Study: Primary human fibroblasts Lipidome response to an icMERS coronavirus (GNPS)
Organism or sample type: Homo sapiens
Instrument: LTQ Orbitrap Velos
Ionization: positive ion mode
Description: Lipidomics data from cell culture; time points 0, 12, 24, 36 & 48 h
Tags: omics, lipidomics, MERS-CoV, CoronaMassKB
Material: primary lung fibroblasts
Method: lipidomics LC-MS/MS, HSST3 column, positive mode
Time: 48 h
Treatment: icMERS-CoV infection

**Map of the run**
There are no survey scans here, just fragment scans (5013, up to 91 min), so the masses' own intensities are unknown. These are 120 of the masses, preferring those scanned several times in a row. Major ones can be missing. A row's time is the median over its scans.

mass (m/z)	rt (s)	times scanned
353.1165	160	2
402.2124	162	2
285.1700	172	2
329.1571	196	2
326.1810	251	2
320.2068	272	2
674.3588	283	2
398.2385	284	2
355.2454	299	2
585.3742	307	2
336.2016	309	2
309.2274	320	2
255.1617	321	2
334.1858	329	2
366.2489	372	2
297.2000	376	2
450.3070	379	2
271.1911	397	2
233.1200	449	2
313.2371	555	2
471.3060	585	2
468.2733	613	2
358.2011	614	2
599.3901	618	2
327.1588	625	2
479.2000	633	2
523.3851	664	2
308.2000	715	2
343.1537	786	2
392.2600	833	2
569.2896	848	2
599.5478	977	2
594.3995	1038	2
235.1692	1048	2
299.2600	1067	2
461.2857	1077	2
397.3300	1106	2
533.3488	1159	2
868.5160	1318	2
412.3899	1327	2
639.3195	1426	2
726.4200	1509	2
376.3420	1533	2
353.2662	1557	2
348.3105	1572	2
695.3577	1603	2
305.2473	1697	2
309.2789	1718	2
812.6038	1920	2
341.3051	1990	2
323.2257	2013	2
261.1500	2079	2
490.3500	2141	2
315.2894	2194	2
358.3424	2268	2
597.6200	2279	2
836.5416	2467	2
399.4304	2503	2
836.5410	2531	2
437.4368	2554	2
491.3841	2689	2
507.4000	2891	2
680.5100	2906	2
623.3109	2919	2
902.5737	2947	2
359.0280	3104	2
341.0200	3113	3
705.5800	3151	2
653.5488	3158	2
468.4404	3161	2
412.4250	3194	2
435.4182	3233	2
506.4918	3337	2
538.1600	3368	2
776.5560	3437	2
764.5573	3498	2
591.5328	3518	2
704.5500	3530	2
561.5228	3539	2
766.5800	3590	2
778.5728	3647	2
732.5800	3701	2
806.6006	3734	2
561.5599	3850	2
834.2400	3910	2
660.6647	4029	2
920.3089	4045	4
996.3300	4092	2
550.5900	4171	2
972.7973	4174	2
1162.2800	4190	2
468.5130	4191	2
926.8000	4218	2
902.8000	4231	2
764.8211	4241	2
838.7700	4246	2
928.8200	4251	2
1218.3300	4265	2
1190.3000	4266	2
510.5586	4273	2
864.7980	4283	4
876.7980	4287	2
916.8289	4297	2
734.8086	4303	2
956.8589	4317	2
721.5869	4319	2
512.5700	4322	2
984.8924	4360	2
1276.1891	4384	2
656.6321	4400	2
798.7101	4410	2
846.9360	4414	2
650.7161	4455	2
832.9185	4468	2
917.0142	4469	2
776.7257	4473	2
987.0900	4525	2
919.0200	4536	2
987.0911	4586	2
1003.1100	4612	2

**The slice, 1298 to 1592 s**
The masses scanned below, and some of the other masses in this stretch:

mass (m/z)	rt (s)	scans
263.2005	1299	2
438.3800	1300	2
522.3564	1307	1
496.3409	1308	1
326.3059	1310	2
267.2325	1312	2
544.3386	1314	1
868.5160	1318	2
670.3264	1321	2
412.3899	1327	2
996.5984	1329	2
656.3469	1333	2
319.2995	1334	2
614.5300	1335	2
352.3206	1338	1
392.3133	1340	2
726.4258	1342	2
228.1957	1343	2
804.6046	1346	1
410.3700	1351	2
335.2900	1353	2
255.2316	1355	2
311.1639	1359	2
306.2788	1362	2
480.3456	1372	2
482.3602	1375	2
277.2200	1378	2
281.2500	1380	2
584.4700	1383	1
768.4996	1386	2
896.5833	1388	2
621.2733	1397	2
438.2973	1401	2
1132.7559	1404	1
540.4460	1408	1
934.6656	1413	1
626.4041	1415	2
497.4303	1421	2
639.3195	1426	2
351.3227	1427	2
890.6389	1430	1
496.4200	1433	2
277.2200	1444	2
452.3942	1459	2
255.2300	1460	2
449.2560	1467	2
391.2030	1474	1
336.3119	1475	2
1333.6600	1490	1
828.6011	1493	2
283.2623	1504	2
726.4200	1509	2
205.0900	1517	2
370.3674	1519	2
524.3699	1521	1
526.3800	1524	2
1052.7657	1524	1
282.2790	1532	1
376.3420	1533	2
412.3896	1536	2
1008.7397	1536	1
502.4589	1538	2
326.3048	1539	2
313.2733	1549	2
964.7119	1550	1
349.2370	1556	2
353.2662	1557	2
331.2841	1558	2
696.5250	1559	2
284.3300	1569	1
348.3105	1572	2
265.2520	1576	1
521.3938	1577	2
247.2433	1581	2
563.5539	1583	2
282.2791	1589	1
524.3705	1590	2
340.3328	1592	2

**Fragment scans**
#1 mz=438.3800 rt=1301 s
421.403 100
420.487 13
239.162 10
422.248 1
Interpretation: Ion formula C23H52NO6+; adduct and structure open. A better scan would help confirm this. Much of the strong signal is not assigned to this ion.

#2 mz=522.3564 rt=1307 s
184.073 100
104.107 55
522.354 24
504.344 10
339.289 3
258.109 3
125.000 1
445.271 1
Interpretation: Level 3: LPC 18:1 | C26H52NO7P | [M+H]+.
Fragment ions:
- 104.107: C5H14NO+
- 184.073: C5H15NO4P+
- 504.344: C26H51NO6P+ (H2O lost)
- 522.354: C26H53NO7P+ (precursor)

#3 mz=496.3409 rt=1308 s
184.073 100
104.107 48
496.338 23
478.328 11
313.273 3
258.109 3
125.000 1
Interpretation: Lipid: LPC 16:0 (C24H50NO7P, [M+H]+). The spectrum gives chain length, not branching or attachment site.
Fragment ions:
- 104.107: C5H14NO+
- 184.073: C5H15NO4P+
- 478.328: C24H49NO6P+ (H2O lost)
- 496.338: C24H51NO7P+ (precursor)

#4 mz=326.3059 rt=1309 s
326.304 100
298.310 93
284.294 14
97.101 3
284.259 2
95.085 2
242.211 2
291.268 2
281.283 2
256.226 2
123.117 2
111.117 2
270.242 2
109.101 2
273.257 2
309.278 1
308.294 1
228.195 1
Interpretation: Ion formula C20H40NO2+; adduct and structure open.
Fragment ions:
- 284.294: C18H38NO+ (C2H2O lost)
- 298.310: C19H40NO+ (CO lost)
- 326.304: C20H40NO2+ (precursor)

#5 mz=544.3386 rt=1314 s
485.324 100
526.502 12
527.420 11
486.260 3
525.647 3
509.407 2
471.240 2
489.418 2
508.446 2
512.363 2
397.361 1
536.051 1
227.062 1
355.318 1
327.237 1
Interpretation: C26H52NNaO7P+; most likely C26H52NO7P as [M+Na]+. No structure assigned. Likely class: Glycerophospholipids. A better scan would help confirm this.

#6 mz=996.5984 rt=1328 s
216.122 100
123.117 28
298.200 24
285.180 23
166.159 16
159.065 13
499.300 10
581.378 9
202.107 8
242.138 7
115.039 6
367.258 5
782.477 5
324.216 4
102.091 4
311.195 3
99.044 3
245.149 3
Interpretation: Small ions: 166.159 C11H20N+, 123.117 C9H15+, 115.039 C5H7O3+. No formula scored well. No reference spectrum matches.

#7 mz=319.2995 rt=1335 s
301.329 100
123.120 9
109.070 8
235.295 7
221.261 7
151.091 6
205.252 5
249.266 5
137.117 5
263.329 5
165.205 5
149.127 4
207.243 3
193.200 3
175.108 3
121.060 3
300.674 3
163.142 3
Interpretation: Ion formula C22H39O+; adduct and structure open. A better scan would help confirm this. Much of the strong signal is not assigned to this ion.

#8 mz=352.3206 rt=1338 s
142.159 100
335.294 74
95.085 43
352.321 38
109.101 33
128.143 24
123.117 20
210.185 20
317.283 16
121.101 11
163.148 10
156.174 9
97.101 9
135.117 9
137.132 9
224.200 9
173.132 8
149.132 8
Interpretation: Ion formula C22H42NO2+; adduct and structure open.
Fragment ions:
- 95.085: C7H11+
- 97.101: C7H13+
- 109.101: C8H13+
- 121.101: C9H13+
- 123.117: C9H15+
- 128.143: C8H18N+
- 135.117: C10H15+
- 137.132: C10H17+
- 142.159: C9H20N+
- 149.132: C11H17+
- 156.174: C10H22N+
- 163.148: C12H19+
- 173.132: C13H17+
- 210.185: C13H24NO+
- 224.200: C14H26NO+
- 317.283: C22H37O+ (H2O + NH3 lost)
- 335.294: C22H39O2+ (NH3 lost)
- 352.321: C22H42NO2+ (precursor)

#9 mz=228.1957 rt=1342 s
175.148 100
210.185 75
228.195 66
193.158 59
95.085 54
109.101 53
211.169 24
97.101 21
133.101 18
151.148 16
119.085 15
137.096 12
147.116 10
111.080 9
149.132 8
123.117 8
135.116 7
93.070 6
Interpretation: Ion formula C13H26NO2+; adduct and structure open. Likely class: Fatty Acyls.
Fragment ions:
- 93.070: C7H9+
- 95.085: C7H11+
- 97.101: C7H13+
- 109.101: C8H13+
- 111.080: C7H11O+
- 119.085: C9H11+
- 123.117: C9H15+
- 133.101: C10H13+
- 135.116: C10H15+
- 147.116: C11H15+
- 149.132: C11H17+
- 151.148: C11H19+ (C2H7NO2 lost)
- 175.148: C13H19+ (2 H2O + NH3 lost)
- 193.158: C13H21O+ (H2O + NH3 lost)
- 210.185: C13H24NO+ (H2O lost)
- 211.169: C13H23O2+ (NH3 lost)
- 228.195: C13H26NO2+ (precursor)

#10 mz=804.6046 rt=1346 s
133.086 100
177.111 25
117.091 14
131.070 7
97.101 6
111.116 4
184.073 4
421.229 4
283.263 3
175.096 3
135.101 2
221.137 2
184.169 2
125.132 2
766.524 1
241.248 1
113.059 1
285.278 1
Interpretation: Tentatively CCCCCCCCCCCCCCOCCOCCOCCOCCOCCOCCOCCOCCOCCOCCOCCOCCOCCO or a related isomer (C40H82O14, [M+NH4]+). Likely class: Organooxygen compounds.
Structure candidates for C40H82O14 [M+NH4]+, most likely first:
- 32% CCCCCCCCCCCCCCOCCOCCOCCOCCOCCOCCOCCOCCOCCOCCOCCOCCOCCO
- 68% not listed
Fragment ions:
- 97.101: C7H13+
- 111.116: C8H15+
- 117.091: C6H13O2+
- 131.070: C6H11O3+
- 133.086: C6H13O3+
- 177.111: C8H17O4+

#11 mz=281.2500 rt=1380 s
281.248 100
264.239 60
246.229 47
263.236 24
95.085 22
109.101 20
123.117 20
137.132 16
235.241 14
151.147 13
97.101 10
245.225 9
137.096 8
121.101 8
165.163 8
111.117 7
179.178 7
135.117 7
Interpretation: Ion formula probably C18H33O2+.
Fragment ions:
- 95.085: C7H11+
- 97.101: C7H13+
- 109.101: C8H13+
- 111.117: C8H15+
- 121.101: C9H13+
- 123.117: C9H15+
- 135.117: C10H15+
- 137.096: C9H13O+
- 137.132: C10H17+
- 151.147: C11H19+
- 165.163: C12H21+
- 179.178: C13H23+
- 235.241: C17H31+ (CH2O2 lost)
- 245.225: C18H29+ (2 H2O lost)
- 263.236: C18H31O+ (H2O lost)
- 281.248: C18H33O2+ (precursor)

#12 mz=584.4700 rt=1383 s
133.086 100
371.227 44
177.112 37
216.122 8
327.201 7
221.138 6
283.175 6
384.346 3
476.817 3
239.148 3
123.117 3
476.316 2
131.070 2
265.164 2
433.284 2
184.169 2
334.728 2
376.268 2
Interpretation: Ion formula probably C30H66NO9+. Likely class: Organooxygen compounds.
Structure candidates for C30H62O9 [M+NH4]+, most likely first:
- 28% CCCCCCCCCCCCCCOCCOCCOCCOCCOCCOCCOCCOCCO
- 72% not listed
Fragment ions:
- 133.086: C6H13O3+
- 177.112: C8H17O4+
- 216.122: C10H18NO4+
- 221.138: C10H21O5+
- 283.175: C12H27O7+
- 327.201: C14H31O8+
- 371.227: C16H35O9+

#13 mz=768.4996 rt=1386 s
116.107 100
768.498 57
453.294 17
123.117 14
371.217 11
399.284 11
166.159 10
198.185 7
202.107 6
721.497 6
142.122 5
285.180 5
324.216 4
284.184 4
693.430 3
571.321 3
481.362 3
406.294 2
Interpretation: Small ions: 166.159 C11H20N+, 123.117 C9H15+. No formula scored well. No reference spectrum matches.

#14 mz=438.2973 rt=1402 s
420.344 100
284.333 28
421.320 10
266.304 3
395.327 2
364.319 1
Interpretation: Ion formula probably C21H45NO6P+. Much of the strong signal is not assigned to this ion.

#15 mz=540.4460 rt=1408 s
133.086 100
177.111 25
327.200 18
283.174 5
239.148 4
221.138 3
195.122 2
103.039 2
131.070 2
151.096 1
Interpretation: Tentatively CCCCCCCCCCCCCCOCCOCCOCCOCCOCCOCCOCCO or a related isomer (C28H58O8, [M+NH4]+). Likely class: Organooxygen compounds.
Fragment ions:
- 239.148: C10H23O6+
- 283.174: C12H27O7+
- 327.200: C14H31O8+

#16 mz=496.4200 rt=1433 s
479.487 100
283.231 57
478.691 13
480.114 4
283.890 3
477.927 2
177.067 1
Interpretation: Ion formula C26H58NO7+; adduct and structure open. A better scan would help confirm this. Much of the strong signal is not assigned to this ion.

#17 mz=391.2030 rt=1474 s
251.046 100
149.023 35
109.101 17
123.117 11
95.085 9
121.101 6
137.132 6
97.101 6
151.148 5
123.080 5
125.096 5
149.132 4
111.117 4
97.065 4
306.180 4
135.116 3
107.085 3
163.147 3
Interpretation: Tentatively Isodecyl diphenyl phosphate, CC(C)CCCCCCCOP(=O)(Oc1ccccc1)Oc1ccccc1 or a related isomer (C22H31O4P, [M+H]+).
Structure candidates for C22H31O4P [M+H]+, most likely first:
- 23% Isodecyl diphenyl phosphate, CC(C)CCCCCCCOP(=O)(Oc1ccccc1)Oc1ccccc1
- 3% CCCCCCCCC(C)OP(=O)(Oc1ccccc1)Oc1ccccc1 (in silico)
- 74% not listed
Fragment ions:
- 95.085: C7H11+
- 97.101: C7H13+
- 109.101: C8H13+
- 111.117: C8H15+
- 121.101: C9H13+
- 123.080: C8H11O+
- 123.117: C9H15+
- 125.096: C8H13O+
- 137.132: C10H17+
- 149.132: C11H17+
- 151.148: C11H19+
- 251.046: C12H12O4P+

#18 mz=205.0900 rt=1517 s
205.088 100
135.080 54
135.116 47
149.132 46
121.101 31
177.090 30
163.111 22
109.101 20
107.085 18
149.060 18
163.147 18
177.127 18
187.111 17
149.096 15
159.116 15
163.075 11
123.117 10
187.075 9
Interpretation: Small ions: 123.117 C9H15+, 109.101 C8H13+. No formula scored well. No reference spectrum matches.

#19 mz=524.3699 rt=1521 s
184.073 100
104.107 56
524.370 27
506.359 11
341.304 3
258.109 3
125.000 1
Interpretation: lysophosphatidylcholine; LPC 18:0; C26H54NO7P; [M+H]+.
Fragment ions:
- 104.107: C5H14NO+
- 184.073: C5H15NO4P+
- 506.359: C26H53NO6P+ (H2O lost)
- 524.370: C26H55NO7P+ (precursor)

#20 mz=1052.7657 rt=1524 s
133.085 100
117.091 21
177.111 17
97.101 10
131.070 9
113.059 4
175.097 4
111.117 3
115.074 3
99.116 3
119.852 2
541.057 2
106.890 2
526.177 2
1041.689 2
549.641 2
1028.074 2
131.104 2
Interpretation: C52H110NO19+; most likely C52H106O19 as [M+NH4]+. No structure assigned.
Structure candidates for C52H106O19 [M+NH4]+, most likely first:
- 45% CCCCCCCCCCCCCCCCOCCOCCOCCOCCOCCOCCOCCOCCOCCOCCOCCOCCOCCOCCOCCOCCOCCOCCO
- 55% not listed
Fragment ions:
- 97.101: C7H13+
- 113.059: C6H9O2+
- 117.091: C6H13O2+
- 131.070: C6H11O3+
- 133.085: C6H13O3+
- 177.111: C8H17O4+

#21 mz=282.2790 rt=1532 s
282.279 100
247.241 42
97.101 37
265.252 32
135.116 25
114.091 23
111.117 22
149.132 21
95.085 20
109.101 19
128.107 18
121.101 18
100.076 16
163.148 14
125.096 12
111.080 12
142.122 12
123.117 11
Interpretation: FA 18:1 amide, C18H35NO, [M+H]+ (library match). Double-bond position and branching are not determined.
Fragment ions:
- 95.085: C7H11+
- 97.101: C7H13+
- 100.076: C5H10NO+
- 109.101: C8H13+
- 111.080: C7H11O+
- 111.117: C8H15+
- 114.091: C6H12NO+
- 121.101: C9H13+
- 123.117: C9H15+
- 125.096: C8H13O+
- 128.107: C7H14NO+
- 135.116: C10H15+
- 142.122: C8H16NO+
- 149.132: C11H17+
- 247.241: C18H31+ (H2O + NH3 lost)
- 265.252: C18H33O+ (NH3 lost)
- 282.279: C18H36NO+ (precursor)

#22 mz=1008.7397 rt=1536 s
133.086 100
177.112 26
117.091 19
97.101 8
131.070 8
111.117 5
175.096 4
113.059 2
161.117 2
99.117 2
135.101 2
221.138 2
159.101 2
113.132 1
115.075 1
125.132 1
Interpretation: Tentatively CCCCCCCCCCCCCCCCOCCOCCOCCOCCOCCOCCOCCOCCOCCOCCOCCOCCOCCOCCOCCOCCOCCO or a related isomer (C50H102O18, [M+NH4]+).
Fragment ions:
- 97.101: C7H13+
- 111.117: C8H15+
- 117.091: C6H13O2+
- 131.070: C6H11O3+
- 133.086: C6H13O3+
- 175.096: C8H15O4+
- 177.112: C8H17O4+

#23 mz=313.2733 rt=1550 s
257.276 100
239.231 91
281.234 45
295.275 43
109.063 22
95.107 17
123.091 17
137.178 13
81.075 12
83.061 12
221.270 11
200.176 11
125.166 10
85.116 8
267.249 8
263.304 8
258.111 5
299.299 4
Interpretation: Ion formula C19H37O3+; adduct and structure open. A better scan would help confirm this. Much of the strong signal is not assigned to this ion.

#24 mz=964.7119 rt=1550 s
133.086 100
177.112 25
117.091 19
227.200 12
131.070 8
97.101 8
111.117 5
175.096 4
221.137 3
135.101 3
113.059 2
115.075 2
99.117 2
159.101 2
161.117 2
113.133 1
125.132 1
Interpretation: C48H102NO17+; most likely C48H98O17 as [M+NH4]+. No structure assigned. Likely class: Organooxygen compounds.
Structure candidates for C48H98O17 [M+NH4]+, most likely first:
- 47% CCCCCCCCCCCCCCCCOCCOCCOCCOCCOCCOCCOCCOCCOCCOCCOCCOCCOCCOCCOCCOCCO
- 53% not listed
Fragment ions:
- 97.101: C7H13+
- 111.117: C8H15+
- 117.091: C6H13O2+
- 131.070: C6H11O3+
- 133.086: C6H13O3+
- 177.112: C8H17O4+
- 227.200: C14H27O2+

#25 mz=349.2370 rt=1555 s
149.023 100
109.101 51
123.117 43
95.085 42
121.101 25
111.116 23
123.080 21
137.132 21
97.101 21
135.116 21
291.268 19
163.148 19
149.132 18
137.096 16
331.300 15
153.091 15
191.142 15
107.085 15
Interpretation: C21H33O4+; most likely C21H32O4 as [M+H]+. No structure assigned.
Fragment ions:
- 95.085: C7H11+
- 97.101: C7H13+
- 107.085: C8H11+
- 109.101: C8H13+
- 111.116: C8H15+
- 121.101: C9H13+
- 123.080: C8H11O+
- 123.117: C9H15+
- 135.116: C10H15+
- 137.096: C9H13O+
- 137.132: C10H17+
- 149.023: C8H5O3+
- 149.132: C11H17+
- 153.091: C9H13O2+
- 163.148: C12H19+
- 191.142: C13H19O+

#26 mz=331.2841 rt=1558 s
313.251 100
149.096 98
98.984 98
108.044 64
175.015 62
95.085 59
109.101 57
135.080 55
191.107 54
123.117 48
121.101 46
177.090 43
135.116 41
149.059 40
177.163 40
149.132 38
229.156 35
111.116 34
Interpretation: Ion formula probably C19H39O4+.

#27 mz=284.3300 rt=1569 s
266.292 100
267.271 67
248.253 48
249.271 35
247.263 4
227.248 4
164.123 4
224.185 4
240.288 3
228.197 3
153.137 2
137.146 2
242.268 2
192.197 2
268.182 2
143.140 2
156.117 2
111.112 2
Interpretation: Ion formula probably C19H42N+. Much of the strong signal is not assigned to this ion.

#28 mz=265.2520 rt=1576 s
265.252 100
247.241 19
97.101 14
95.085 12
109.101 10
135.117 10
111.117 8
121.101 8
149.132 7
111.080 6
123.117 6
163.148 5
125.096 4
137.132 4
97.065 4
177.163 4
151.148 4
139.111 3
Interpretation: Ion formula C18H33O+; adduct and structure open. Likely class: Fatty Acyls.
Fragment ions:
- 95.085: C7H11+
- 97.065: C6H9O+
- 97.101: C7H13+
- 109.101: C8H13+
- 111.080: C7H11O+
- 111.117: C8H15+
- 121.101: C9H13+
- 123.117: C9H15+
- 125.096: C8H13O+
- 135.117: C10H15+
- 137.132: C10H17+
- 139.111: C9H15O+
- 149.132: C11H17+
- 151.148: C11H19+
- 163.148: C12H19+
- 177.163: C13H21+ (C5H12O lost)
- 247.241: C18H31+ (H2O lost)
- 265.252: C18H33O+ (precursor)

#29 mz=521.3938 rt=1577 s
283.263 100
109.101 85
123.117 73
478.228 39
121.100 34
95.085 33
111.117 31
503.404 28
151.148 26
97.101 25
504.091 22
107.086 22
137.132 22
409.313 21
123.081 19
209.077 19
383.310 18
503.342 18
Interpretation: Small ions: 151.148 C11H19+, 137.132 C10H17+, 123.117 C9H15+, 111.117 C8H15+, 109.101 C8H13+, 107.086 C8H11+, 97.101 C7H13+, 95.085 C7H11+. No formula scored well. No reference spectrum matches.

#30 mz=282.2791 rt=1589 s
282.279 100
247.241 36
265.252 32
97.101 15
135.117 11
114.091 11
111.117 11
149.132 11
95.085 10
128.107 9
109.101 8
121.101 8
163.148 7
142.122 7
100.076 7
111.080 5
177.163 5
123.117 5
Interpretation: [M+H]+ of FA 18:1 amide, C18H35NO; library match, given at the level the spectrum supports. Double-bond position and branching are not determined. Compound class: fatty acid amide.
Fragment ions:
- 95.085: C7H11+
- 97.101: C7H13+
- 100.076: C5H10NO+
- 109.101: C8H13+
- 111.080: C7H11O+
- 111.117: C8H15+
- 114.091: C6H12NO+
- 121.101: C9H13+
- 123.117: C9H15+
- 128.107: C7H14NO+
- 135.117: C10H15+
- 142.122: C8H16NO+
- 149.132: C11H17+
- 247.241: C18H31+ (H2O + NH3 lost)
- 265.252: C18H33O+ (NH3 lost)
- 282.279: C18H36NO+ (precursor)

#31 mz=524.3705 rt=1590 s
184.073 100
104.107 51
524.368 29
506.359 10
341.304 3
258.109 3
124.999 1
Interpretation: Level 3: LPC 18:0 | C26H54NO7P | [M+H]+. The spectrum gives chain length, not branching or attachment site.
Fragment ions:
- 104.107: C5H14NO+
- 184.073: C5H15NO4P+
- 506.359: C26H53NO6P+ (H2O lost)
- 524.368: C26H55NO7P+ (precursor)

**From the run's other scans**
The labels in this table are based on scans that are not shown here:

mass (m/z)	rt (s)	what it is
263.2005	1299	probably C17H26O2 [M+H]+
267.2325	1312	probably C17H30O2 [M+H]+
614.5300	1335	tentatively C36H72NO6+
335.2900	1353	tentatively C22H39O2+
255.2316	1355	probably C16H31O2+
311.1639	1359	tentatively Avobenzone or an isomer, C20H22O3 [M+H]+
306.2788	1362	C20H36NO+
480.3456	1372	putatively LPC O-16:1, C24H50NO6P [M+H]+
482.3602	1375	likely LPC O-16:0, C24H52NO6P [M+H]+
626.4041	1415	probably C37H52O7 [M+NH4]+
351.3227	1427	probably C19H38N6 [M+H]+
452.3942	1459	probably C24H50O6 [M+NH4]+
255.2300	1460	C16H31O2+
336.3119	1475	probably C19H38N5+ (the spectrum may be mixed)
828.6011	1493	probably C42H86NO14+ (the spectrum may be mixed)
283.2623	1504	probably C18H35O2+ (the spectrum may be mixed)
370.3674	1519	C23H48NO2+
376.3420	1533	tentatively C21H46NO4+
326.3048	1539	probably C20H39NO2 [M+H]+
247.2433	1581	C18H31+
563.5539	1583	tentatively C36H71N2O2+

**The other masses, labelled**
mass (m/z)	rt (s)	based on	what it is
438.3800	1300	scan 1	probably C23H52NO6+ (the spectrum may be mixed)
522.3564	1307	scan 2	LPC 18:1, C26H52NO7P [M+H]+
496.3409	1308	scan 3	LPC 16:0, C24H50NO7P [M+H]+
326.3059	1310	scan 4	C20H40NO2+
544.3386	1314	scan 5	probably C26H52NO7P [M+Na]+
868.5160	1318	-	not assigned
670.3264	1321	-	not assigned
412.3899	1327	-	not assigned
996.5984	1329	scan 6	not assigned
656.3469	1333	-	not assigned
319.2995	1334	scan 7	probably C22H39O+ (the spectrum may be mixed)
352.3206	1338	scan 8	C22H42NO2+
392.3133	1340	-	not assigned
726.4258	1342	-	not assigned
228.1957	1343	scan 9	C13H26NO2+
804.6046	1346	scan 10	tentatively CCCCCCCCCCCCCCOCCOCCOCCOCCOCCOCCOCCOCCOCCOCCOCCOCCOCCO or an isomer, C40H82O14 [M+NH4]+, usually a lab contaminant
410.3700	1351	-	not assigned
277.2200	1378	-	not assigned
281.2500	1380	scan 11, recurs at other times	tentatively C18H33O2+ (perhaps background, or a peak's tail)
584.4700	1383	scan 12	tentatively C30H66NO9+
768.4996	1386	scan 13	not assigned
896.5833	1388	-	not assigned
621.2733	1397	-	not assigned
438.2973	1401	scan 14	tentatively C21H45NO6P+ (the spectrum may be mixed)
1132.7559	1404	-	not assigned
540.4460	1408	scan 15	tentatively CCCCCCCCCCCCCCOCCOCCOCCOCCOCCOCCOCCO or an isomer, C28H58O8 [M+NH4]+, usually a lab contaminant
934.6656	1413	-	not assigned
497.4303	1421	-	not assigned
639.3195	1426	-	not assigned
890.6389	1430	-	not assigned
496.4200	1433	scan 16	probably C26H58NO7+ (the spectrum may be mixed)
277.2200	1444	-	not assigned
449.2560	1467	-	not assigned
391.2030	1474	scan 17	tentatively Isodecyl diphenyl phosphate or an isomer, C22H31O4P [M+H]+, usually a lab contaminant
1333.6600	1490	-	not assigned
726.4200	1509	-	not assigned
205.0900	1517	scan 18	not assigned
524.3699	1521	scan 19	LPC 18:0, C26H54NO7P [M+H]+
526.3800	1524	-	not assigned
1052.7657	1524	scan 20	probably C52H106O19 [M+NH4]+
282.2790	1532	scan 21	putatively FA 18:1 amide, C18H35NO [M+H]+, usually a lab contaminant
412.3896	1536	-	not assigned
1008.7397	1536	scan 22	tentatively CCCCCCCCCCCCCCCCOCCOCCOCCOCCOCCOCCOCCOCCOCCOCCOCCOCCOCCOCCOCCOCCOCCO or an isomer, C50H102O18 [M+NH4]+, usually a lab contaminant
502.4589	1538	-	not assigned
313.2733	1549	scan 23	probably C19H37O3+ (the spectrum may be mixed)
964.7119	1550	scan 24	probably C48H98O17 [M+NH4]+
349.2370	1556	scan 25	probably C21H32O4 [M+H]+
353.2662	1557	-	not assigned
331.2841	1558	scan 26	tentatively C19H39O4+
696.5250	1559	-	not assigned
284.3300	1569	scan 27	tentatively C19H42N+ (the spectrum may be mixed)
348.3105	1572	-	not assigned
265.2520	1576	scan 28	C18H33O+
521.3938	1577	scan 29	not assigned
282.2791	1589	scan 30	putatively FA 18:1 amide, C18H35NO [M+H]+, usually a lab contaminant
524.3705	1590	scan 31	LPC 18:0, C26H54NO7P [M+H]+
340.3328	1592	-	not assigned